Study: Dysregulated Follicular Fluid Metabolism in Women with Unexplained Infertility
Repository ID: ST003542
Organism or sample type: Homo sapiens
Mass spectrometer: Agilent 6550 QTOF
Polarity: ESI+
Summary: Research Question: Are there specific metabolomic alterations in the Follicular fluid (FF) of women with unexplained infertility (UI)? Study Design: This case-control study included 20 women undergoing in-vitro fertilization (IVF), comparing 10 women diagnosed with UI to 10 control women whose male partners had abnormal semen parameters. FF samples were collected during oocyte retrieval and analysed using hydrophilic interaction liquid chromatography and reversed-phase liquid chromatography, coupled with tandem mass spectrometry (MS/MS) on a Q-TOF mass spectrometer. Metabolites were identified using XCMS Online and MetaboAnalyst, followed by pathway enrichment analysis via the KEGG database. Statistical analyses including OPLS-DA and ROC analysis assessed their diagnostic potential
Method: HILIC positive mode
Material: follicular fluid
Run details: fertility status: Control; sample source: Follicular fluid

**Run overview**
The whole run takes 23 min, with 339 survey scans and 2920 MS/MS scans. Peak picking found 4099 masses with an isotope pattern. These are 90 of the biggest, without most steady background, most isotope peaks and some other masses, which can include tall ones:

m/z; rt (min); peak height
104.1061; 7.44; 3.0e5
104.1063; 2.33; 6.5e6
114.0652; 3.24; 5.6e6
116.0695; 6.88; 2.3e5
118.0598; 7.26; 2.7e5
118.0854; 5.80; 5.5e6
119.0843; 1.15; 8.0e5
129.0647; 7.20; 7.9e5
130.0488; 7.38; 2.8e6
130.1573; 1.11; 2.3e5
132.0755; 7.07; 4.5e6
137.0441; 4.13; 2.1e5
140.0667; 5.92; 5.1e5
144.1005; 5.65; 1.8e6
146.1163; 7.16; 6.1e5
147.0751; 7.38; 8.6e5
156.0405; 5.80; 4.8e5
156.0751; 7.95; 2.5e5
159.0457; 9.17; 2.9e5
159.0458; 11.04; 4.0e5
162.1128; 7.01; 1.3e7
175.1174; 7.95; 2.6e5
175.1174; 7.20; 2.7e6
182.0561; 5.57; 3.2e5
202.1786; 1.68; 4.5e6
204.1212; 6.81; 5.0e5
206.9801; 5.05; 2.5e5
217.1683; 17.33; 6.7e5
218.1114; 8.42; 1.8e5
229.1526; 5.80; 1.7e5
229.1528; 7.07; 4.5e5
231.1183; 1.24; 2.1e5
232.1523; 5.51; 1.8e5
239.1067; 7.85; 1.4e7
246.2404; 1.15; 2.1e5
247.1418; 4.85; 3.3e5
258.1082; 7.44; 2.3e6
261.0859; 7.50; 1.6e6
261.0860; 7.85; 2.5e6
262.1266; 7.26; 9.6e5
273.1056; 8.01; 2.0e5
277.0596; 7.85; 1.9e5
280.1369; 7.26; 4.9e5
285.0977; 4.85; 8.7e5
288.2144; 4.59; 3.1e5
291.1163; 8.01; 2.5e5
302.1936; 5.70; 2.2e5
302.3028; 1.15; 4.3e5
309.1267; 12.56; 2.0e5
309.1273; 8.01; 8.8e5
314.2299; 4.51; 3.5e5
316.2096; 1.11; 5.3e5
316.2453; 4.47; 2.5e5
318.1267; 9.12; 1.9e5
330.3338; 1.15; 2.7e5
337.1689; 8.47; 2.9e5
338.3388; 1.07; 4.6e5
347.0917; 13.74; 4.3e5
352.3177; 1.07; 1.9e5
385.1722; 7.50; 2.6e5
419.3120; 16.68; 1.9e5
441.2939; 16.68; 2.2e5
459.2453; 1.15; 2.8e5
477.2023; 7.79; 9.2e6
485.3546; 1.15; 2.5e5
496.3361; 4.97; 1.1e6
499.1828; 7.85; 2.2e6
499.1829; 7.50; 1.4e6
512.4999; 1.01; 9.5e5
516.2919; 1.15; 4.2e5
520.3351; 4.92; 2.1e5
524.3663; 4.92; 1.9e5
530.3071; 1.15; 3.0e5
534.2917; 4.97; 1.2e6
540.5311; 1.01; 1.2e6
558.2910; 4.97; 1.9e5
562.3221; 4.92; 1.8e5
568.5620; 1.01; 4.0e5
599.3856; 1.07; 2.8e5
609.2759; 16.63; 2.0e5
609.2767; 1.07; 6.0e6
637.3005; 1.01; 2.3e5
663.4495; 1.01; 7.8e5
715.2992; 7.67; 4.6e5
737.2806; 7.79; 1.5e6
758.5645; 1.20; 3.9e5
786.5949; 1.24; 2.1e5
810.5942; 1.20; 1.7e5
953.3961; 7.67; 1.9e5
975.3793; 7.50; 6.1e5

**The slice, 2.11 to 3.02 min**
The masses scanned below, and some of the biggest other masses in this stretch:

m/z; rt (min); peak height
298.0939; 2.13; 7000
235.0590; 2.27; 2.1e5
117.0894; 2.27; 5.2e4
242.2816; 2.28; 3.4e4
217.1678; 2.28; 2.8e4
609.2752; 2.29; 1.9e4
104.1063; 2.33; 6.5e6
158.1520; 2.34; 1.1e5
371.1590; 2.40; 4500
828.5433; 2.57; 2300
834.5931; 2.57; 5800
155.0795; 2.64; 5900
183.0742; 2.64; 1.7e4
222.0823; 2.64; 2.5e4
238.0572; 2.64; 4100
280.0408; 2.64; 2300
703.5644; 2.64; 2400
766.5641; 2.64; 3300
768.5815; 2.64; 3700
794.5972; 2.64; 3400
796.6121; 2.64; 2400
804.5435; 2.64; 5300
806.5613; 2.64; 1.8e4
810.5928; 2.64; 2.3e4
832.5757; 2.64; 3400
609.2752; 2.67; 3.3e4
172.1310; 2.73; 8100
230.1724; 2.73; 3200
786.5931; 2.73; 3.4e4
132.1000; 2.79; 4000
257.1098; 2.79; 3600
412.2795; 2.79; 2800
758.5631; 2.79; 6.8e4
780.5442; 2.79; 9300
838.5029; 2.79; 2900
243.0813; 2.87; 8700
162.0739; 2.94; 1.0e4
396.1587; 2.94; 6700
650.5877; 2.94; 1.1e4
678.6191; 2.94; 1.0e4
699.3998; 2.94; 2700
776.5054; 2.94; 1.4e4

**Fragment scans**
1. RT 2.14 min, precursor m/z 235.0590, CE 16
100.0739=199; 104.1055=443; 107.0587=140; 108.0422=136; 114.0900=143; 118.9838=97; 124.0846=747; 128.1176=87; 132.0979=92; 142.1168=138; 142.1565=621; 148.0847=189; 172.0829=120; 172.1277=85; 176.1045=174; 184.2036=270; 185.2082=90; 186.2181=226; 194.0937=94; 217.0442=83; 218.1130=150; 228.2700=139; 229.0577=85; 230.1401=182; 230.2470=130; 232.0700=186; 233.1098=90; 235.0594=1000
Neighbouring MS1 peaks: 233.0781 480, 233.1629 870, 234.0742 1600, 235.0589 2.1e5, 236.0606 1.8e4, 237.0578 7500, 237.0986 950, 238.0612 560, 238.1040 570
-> No formula scored well. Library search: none.

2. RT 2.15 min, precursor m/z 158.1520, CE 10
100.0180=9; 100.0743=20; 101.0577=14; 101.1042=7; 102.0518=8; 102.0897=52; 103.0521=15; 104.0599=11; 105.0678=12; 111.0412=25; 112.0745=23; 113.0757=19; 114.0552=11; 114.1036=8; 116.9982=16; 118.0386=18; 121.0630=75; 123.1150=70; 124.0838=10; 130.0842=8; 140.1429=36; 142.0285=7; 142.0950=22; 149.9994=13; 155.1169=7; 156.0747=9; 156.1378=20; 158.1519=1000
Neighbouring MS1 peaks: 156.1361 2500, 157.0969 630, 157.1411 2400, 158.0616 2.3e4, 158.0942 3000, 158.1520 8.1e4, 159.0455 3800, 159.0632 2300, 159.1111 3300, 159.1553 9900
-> Tentative composition C9H20NO+. This scan alone may not settle the call.

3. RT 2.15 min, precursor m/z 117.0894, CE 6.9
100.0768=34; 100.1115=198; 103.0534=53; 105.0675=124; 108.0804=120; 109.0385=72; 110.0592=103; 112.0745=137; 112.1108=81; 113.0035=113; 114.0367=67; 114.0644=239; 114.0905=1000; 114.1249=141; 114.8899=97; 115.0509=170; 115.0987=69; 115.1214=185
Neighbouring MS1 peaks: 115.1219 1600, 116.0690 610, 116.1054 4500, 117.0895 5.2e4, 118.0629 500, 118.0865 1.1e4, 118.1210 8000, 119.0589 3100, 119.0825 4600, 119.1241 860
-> No formula scored well. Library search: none.

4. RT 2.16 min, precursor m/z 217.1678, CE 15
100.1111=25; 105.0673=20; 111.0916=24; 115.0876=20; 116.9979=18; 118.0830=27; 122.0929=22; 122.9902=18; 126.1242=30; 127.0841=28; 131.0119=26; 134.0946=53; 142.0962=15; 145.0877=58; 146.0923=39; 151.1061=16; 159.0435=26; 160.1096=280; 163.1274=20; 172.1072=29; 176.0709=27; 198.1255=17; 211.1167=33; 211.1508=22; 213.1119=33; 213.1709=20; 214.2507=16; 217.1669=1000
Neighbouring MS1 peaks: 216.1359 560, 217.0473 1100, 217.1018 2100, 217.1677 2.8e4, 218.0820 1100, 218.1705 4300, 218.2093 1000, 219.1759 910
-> Tentative composition C14H21N2+.

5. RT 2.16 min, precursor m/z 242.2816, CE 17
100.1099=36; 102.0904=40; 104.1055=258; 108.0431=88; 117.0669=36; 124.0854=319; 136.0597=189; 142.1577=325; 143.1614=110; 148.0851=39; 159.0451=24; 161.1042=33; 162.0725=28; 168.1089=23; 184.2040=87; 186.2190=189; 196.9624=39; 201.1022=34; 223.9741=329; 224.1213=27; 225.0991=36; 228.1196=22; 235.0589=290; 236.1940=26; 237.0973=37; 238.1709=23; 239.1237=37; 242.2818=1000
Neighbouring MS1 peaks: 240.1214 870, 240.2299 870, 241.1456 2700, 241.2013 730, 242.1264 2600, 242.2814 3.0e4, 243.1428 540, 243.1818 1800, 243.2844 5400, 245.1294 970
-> Composition C16H36N+; not identified further. Some main peaks are unassigned, so the spectrum may be mixed.

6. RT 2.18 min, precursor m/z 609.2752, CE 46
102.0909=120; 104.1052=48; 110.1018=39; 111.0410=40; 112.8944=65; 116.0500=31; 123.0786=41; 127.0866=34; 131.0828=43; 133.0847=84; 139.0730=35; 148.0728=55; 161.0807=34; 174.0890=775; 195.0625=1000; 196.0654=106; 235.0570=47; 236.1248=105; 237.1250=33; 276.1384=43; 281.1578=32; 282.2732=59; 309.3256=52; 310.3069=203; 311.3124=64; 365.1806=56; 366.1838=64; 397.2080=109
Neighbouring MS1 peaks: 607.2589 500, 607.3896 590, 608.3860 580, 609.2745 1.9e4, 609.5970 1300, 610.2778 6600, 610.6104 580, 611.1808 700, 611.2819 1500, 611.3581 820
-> Reserpine, COC(=O)C1C2CC3c4[nH]c5cc(OC)ccc5c4CCN3CC2CC(OC(=O)c2cc(OC)c(OC)c(OC)c2)C1OC or a close isomer (C33H40N2O9, [M+H]+). Confidence 0.95.
Peak formulas, by exact mass:
- 397.2080 = C23H29N2O4+
- 366.1838 = C26H24NO+
- 236.1248 = C13H18NO3+
- 235.0570 = C12H11O5+
- 195.0625 = C10H11O4+
- 174.0890 = C11H12NO+
- 123.0786 = C8H11O+
- 104.1052 = C5H14NO+
- 102.0909 = C5H12NO+
Possible structures for C33H40N2O9 [M+H]+ (probability):
- Reserpine, COC(=O)C1C2CC3c4[nH]c5cc(OC)ccc5c4CCN3CC2CC(OC(=O)c2cc(OC)c(OC)c(OC)c2)C1OC (36%)
- Methoserpidine, COC(=O)C1C2CC3c4[nH]c5ccc(OC)cc5c4CCN3CC2CC(OC(=O)c2cc(OC)c(OC)c(OC)c2)C1OC (12%)
- not listed (52%)

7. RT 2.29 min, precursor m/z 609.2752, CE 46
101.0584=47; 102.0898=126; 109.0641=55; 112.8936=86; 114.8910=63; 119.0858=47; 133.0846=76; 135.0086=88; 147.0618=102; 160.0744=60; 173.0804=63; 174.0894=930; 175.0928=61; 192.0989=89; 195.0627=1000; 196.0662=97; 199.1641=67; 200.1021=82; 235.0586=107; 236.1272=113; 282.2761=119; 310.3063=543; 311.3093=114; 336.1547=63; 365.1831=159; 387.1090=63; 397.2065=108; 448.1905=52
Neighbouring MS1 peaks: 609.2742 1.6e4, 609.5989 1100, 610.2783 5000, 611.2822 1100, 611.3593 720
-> Reserpine, COC(=O)C1C2CC3c4[nH]c5cc(OC)ccc5c4CCN3CC2CC(OC(=O)c2cc(OC)c(OC)c(OC)c2)C1OC or a close isomer (C33H40N2O9, [M+H]+). Confidence 0.96.
Peak formulas, by exact mass:
- 448.1905 = C23H30NO8+
- 365.1831 = C22H25N2O3+
- 236.1272 = C13H18NO3+
- 235.0586 = C12H11O5+
- 195.0627 = C10H11O4+
- 174.0894 = C11H12NO+
- 173.0804 = C8H13O4+
- 160.0744 = C10H10NO+
- 109.0641 = C7H9O+
- 102.0898 = C5H12NO+
- 101.0584 = C5H9O2+
Possible structures for C33H40N2O9 [M+H]+ (probability):
- Reserpine, COC(=O)C1C2CC3c4[nH]c5cc(OC)ccc5c4CCN3CC2CC(OC(=O)c2cc(OC)c(OC)c(OC)c2)C1OC (36%)
- Methoserpidine, COC(=O)C1C2CC3c4[nH]c5ccc(OC)cc5c4CCN3CC2CC(OC(=O)c2cc(OC)c(OC)c(OC)c2)C1OC (12%)
- not listed (52%)

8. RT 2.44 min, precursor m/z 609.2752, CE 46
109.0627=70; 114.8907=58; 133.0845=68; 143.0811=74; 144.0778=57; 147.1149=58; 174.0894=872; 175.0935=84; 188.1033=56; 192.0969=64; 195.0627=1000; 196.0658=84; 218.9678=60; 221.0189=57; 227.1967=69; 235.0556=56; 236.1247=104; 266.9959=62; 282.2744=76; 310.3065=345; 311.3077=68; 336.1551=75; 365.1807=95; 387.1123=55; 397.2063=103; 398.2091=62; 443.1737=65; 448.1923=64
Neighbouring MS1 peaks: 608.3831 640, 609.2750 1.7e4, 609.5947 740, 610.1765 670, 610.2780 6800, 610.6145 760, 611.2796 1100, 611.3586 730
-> [M+H]+ of C33H40N2O9. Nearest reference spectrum Reserpine, COC(=O)C1C2CC3c4[nH]c5cc(OC)ccc5c4CCN3CC2CC(OC(=O)c2cc(OC)c(OC)c(OC)c2)C1OC; the fit is partial, so an isomer is as likely.
Peak formulas, by exact mass:
- 448.1923 = C23H30NO8+
- 398.2091 = C27H28NO2+
- 397.2063 = C20H31NO7+•
- 336.1551 = C21H22NO3+
- 195.0627 = C10H11O4+
- 174.0894 = C11H12NO+

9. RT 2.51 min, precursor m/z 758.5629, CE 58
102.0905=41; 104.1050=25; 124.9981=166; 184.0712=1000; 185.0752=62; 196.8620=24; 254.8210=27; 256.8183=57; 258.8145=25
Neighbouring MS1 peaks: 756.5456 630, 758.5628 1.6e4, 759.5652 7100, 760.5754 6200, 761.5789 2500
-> phosphatidylcholine; PC 34:2; C42H80NO8P; [M+H]+. Only the total of carbons and double bonds is known.
Peak formulas, by exact mass:
- 184.0712 = C5H15NO4P+
- 124.9981 = C2H6O4P+
- 102.0905 = C5H12NO+

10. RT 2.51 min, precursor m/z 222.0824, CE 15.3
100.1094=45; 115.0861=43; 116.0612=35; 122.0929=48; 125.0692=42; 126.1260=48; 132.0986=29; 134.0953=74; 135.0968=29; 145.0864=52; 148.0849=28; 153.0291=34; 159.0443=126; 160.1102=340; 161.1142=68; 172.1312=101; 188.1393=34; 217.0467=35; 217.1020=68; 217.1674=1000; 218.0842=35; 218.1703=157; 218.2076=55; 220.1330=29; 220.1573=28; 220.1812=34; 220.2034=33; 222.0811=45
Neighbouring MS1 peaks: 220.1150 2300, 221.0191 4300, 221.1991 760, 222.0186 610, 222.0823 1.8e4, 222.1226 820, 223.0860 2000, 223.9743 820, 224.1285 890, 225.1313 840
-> No formula scored well. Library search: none.

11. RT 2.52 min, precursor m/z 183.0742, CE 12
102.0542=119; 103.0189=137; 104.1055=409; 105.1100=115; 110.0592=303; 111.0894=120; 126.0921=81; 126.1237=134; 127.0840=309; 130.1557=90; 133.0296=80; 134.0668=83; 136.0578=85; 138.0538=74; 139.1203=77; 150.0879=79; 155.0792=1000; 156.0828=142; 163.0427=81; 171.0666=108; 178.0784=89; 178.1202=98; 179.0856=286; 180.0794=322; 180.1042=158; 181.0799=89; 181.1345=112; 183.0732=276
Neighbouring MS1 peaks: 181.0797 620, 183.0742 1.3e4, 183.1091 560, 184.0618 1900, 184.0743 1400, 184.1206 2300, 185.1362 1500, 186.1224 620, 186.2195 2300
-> Neutral losses: CO to 155.0792. Fragments with one fitting formula: 104.1055 C5H14NO+, 102.0542 C4H8NO2+. Possible markers: 104.1055 (choline). No formula scored well. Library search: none.

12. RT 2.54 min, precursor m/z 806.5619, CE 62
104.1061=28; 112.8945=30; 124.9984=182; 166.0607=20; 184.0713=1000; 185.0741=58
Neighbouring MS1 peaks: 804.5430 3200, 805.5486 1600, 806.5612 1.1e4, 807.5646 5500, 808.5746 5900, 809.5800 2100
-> Fragments are those of a phosphatidylcholine. Mass fits PC 38:6, C46H80NO8P, as [M+H]+. Only the total of carbons and double bonds is known.
Peak formulas, by exact mass:
- 184.0713 = C5H15NO4P+
- 124.9984 = C2H6O4P+

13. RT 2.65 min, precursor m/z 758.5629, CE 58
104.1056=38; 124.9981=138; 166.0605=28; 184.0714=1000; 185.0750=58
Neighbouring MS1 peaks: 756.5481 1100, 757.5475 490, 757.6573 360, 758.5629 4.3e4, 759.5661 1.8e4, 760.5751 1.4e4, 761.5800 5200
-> Fragments are those of a phosphatidylcholine. Mass fits PC 34:2, C42H80NO8P, as [M+H]+.
Peak formulas, by exact mass:
- 184.0714 = C5H15NO4P+
- 124.9981 = C2H6O4P+

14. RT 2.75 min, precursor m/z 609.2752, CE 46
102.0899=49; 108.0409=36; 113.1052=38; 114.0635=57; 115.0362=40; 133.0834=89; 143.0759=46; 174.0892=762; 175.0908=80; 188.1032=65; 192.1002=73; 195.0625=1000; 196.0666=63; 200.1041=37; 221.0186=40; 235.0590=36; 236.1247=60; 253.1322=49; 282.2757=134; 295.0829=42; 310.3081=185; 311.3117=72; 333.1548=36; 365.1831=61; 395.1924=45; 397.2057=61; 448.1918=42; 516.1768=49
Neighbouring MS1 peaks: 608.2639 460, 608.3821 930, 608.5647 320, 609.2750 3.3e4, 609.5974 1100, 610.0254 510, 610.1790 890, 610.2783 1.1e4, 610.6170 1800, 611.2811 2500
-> Tentative: Reserpine (C33H40N2O9, [M+H]+), COC(=O)C1C2CC3c4[nH]c5cc(OC)ccc5c4CCN3CC2CC(OC(=O)c2cc(OC)c(OC)c(OC)c2)C1OC, or a close isomer. Compound class: Yohimbine alkaloids.
Peak formulas, by exact mass:
- 448.1918 = C23H30NO8+
- 395.1924 = C23H27N2O4+
- 365.1831 = C22H25N2O3+
- 253.1322 = C16H17N2O+
- 200.1041 = C13H14NO+
- 195.0625 = C10H11O4+
- 192.1002 = C11H14NO2+
- 174.0892 = C11H12NO+

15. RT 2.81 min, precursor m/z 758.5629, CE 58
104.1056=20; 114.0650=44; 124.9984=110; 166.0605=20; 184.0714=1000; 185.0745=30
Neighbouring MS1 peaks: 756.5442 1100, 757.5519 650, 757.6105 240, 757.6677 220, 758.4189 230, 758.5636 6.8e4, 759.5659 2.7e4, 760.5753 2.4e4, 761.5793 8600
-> Fragments are those of a phosphatidylcholine. Mass fits PC 34:2, C42H80NO8P, as [M+H]+.
Peak formulas, by exact mass:
- 184.0714 = C5H15NO4P+
- 124.9984 = C2H6O4P+

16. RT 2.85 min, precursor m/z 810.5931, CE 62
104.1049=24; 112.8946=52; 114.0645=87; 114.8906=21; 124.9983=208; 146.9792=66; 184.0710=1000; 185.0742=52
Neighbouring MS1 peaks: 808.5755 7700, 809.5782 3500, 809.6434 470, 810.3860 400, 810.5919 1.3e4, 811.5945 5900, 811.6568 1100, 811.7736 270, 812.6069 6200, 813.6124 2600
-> Ion C46H85NO8P+, likely [M+H]+ of C46H84NO8P; structure open. Confidence 0.90. Likely class: Glycerophospholipids.
Peak formulas, by exact mass:
- 184.0710 = C5H15NO4P+
- 124.9983 = C2H6O4P+

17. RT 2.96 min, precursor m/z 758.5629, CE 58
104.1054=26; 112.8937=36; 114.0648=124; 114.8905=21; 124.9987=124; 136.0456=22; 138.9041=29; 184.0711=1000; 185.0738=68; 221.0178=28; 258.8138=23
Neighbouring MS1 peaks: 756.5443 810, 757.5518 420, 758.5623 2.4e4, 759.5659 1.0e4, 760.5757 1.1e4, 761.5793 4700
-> Fragments are those of a phosphatidylcholine. Mass fits PC 34:2, C42H80NO8P, as [M+H]+.
Peak formulas, by exact mass:
- 184.0711 = C5H15NO4P+
- 124.9987 = C2H6O4P+

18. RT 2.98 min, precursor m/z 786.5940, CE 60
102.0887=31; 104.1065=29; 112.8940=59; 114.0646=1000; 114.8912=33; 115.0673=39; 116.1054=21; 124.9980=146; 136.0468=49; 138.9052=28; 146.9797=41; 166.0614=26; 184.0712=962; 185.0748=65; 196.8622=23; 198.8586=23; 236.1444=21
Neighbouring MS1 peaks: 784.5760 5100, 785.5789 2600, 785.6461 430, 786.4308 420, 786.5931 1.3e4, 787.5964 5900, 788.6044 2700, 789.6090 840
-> Composition C44H85NO8P+; not identified further. Confidence 0.96. Likely class: Glycerophospholipids.
Peak formulas, by exact mass:
- 184.0712 = C5H15NO4P+
- 124.9980 = C2H6O4P+

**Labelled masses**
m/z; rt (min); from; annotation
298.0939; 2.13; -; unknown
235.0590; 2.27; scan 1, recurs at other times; unknown (perhaps background, or a peak's tail)
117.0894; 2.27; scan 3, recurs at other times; unknown (perhaps background, or a peak's tail)
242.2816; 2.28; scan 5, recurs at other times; probably C16H36N+ (the spectrum may be mixed) (perhaps background, or a peak's tail)
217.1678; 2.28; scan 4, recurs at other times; tentatively C14H21N2+ (perhaps background, or a peak's tail)
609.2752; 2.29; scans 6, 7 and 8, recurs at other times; Reserpine or an isomer, C33H40N2O9 [M+H]+, often an added standard (perhaps background, or a peak's tail)
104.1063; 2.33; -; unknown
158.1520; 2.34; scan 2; tentatively C9H20NO+
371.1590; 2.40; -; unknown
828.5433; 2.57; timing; probably [M+Na]+ of the molecule that gives 806.5613 (PC 38:6)
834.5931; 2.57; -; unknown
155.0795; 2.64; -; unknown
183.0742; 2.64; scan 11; unknown
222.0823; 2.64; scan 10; unknown
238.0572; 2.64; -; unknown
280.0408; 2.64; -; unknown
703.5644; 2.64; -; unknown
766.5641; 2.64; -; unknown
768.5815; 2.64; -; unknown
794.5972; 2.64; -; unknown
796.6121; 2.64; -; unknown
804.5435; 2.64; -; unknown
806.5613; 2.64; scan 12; PC 38:6, C46H80NO8P [M+H]+
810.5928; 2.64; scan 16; probably C46H84NO8P [M+H]+
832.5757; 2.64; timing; probably [M+Na]+ of the molecule that gives 810.5928 (C46H84NO8P)
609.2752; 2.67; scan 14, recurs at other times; tentatively Reserpine or an isomer, C33H40N2O9 [M+H]+, often an added standard (perhaps background, or a peak's tail)
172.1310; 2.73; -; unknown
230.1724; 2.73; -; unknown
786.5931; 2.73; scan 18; C44H85NO8P+
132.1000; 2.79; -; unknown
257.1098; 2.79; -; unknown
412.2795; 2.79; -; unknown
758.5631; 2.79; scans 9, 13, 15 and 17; PC 34:2, C42H80NO8P [M+H]+
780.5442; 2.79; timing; probably [M+Na]+ of the molecule that gives 758.5631 (PC 34:2)
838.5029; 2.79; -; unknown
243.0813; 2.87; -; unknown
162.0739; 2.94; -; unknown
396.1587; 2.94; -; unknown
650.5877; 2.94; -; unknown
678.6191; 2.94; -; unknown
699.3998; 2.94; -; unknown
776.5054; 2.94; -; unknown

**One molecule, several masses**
- At 2.64 min, 2 masses probably come from one molecule, PC 38:6 (C46H80NO8P): 806.5613 [M+H]+ and 828.5433 [M+Na]+.
- At 2.64 min, 2 masses probably come from one molecule, C46H84NO8P: 810.5928 [M+H]+ and 832.5757 [M+Na]+.
- At 2.79 min, 2 masses probably come from one molecule, PC 34:2 (C42H80NO8P): 758.5631 [M+H]+ and 780.5442 [M+Na]+.